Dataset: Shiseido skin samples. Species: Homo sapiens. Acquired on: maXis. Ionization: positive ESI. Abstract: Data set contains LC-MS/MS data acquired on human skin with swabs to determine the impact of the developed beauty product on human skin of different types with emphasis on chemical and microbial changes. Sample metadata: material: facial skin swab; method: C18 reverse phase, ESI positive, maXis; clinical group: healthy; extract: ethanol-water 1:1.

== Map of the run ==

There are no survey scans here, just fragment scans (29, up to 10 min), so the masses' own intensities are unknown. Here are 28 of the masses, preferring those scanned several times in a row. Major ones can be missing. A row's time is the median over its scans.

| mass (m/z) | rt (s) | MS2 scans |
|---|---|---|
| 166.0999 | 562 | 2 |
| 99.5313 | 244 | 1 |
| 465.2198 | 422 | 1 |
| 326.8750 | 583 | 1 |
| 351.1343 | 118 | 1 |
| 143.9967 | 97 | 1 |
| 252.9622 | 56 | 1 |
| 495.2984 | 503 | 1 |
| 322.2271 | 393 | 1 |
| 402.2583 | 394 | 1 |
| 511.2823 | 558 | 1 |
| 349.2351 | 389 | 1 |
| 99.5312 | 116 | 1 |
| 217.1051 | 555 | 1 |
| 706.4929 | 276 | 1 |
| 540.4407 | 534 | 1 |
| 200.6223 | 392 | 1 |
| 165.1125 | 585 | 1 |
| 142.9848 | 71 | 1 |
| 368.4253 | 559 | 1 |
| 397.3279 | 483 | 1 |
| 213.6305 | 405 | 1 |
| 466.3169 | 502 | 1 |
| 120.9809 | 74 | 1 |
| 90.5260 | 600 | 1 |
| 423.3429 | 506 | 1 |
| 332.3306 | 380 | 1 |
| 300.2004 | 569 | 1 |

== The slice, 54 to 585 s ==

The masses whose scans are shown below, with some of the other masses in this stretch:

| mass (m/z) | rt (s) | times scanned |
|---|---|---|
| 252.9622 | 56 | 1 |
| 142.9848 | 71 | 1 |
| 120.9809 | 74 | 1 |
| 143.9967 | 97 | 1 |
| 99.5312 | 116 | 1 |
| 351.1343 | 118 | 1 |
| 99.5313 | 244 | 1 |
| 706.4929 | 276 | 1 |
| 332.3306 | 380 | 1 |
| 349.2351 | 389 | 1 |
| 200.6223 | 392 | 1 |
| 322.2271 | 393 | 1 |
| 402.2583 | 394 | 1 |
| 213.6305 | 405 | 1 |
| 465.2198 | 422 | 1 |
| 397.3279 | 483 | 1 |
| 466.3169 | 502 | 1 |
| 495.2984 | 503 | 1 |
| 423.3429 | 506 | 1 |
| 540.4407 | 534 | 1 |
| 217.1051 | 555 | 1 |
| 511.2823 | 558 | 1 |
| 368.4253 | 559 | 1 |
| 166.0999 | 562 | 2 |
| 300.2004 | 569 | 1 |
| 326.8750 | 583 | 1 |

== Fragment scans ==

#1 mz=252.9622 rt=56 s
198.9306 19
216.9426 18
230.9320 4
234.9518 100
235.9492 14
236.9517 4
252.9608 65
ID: Likely inorganic or metal-containing ion. Confidence 0.80.

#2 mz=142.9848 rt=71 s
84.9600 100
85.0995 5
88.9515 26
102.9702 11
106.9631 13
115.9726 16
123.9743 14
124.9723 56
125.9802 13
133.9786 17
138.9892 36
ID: Likely inorganic or metal-containing ion. Confidence 0.80.

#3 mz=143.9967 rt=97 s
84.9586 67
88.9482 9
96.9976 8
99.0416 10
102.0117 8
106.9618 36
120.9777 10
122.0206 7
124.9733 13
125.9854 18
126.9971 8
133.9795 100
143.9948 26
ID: Likely inorganic or metal-containing ion. Confidence 0.80.

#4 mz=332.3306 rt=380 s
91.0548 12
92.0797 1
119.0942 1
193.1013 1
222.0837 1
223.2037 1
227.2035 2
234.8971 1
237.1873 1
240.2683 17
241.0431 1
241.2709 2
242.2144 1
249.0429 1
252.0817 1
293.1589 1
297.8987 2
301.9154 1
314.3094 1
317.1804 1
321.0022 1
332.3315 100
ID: Benzyl-dimethyl-tetradecylammonium, CCCCCCCCCCCCCC[N+](C)(C)Cc1ccccc1 or a close isomer (C23H42N, [M]+). Confidence 0.93. Likely class: Benzene and substituted derivatives. This scan alone may not settle the call.
Fragment ions:
332.3315 C23H42N+ precursor
240.2683 C16H34N+ loss of C7H8
91.0548 C7H7+
Ranked candidates for C23H42N [M]+:
0.35 Benzyl-dimethyl-tetradecylammonium, CCCCCCCCCCCCCC[N+](C)(C)Cc1ccccc1
0.65 other

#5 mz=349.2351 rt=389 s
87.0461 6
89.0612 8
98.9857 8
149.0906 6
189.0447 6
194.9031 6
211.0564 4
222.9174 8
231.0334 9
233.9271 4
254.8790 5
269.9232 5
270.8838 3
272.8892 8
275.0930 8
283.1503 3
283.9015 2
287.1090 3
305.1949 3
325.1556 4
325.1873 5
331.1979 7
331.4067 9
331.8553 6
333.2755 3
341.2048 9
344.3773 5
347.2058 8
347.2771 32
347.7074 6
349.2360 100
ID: Low-mass fragments fit 149.0906 C5H13N2O3+, 89.0612 C4H9O2+, 87.0461 C4H7O2+. No confident formula. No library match.

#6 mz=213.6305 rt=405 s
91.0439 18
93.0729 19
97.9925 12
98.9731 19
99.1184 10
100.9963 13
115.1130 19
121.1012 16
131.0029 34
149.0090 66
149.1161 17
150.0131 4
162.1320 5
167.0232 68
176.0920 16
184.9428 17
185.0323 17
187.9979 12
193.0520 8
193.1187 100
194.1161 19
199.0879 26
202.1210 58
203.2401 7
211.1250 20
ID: No confident formula. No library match.

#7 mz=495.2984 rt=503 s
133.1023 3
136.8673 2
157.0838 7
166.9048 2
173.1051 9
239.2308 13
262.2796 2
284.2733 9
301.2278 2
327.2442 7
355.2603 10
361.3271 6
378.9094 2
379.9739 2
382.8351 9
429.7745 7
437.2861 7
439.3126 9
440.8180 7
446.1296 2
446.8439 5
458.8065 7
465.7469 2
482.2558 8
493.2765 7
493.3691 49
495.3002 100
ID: Ion formula C29H45NaO3P+; adduct and structure open. This ion alone may not settle the call.

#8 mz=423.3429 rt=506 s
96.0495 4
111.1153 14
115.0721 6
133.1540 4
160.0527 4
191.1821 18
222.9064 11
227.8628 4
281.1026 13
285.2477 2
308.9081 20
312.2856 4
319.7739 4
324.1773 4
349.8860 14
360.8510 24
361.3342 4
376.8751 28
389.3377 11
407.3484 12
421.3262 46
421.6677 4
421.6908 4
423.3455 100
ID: Ion formula probably C24H48NaO4+. This ion alone may not settle the call.

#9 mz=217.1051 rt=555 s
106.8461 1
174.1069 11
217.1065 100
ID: Likely inorganic or metal-containing ion. This scan alone may not settle the call. Confidence 0.78.

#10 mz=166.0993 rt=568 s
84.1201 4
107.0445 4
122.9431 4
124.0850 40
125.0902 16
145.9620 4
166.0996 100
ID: Ion formula probably C8H12N3O+. This scan alone may not settle the call.

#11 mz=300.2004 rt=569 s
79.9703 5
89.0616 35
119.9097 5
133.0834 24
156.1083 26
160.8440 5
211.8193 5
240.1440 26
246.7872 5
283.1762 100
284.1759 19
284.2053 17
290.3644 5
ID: Ion formula C12H30NO7+; adduct and structure open. This scan alone may not settle the call. Confidence 0.90.
Fragment ions:
283.1762 C12H27O7+ loss of NH3
240.1440 C9H22NO6+ loss of C3H8O
89.0616 C4H9O2+

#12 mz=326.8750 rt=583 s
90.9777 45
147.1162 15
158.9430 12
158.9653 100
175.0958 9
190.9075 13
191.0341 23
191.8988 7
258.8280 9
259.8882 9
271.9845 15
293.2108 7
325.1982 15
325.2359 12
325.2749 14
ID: Likely inorganic or metal-containing ion. This scan alone may not settle the call. Confidence 0.70.

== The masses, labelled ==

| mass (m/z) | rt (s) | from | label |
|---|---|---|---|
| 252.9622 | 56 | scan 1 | probably an inorganic or metal-containing ion |
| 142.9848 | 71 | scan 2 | probably an inorganic or metal-containing ion |
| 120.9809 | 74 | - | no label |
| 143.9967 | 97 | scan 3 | probably an inorganic or metal-containing ion |
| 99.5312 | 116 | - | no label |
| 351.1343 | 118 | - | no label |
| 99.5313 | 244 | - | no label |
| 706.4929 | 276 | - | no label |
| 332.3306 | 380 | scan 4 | likely Benzyl-dimethyl-tetradecylammonium or an isomer, C23H42N [M]+, usually a lab contaminant |
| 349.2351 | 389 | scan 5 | no label |
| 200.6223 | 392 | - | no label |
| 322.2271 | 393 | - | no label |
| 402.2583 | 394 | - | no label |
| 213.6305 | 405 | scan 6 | no label |
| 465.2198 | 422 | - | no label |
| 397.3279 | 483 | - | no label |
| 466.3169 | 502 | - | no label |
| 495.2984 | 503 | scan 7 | probably C29H45NaO3P+ |
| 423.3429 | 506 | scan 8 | tentatively C24H48NaO4+ |
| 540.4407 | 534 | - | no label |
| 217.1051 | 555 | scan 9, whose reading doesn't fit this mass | no label |
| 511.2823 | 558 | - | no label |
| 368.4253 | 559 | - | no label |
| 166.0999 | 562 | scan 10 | tentatively C8H12N3O+ |
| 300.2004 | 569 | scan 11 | probably C12H30NO7+ |
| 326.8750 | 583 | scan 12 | probably an inorganic or metal-containing ion |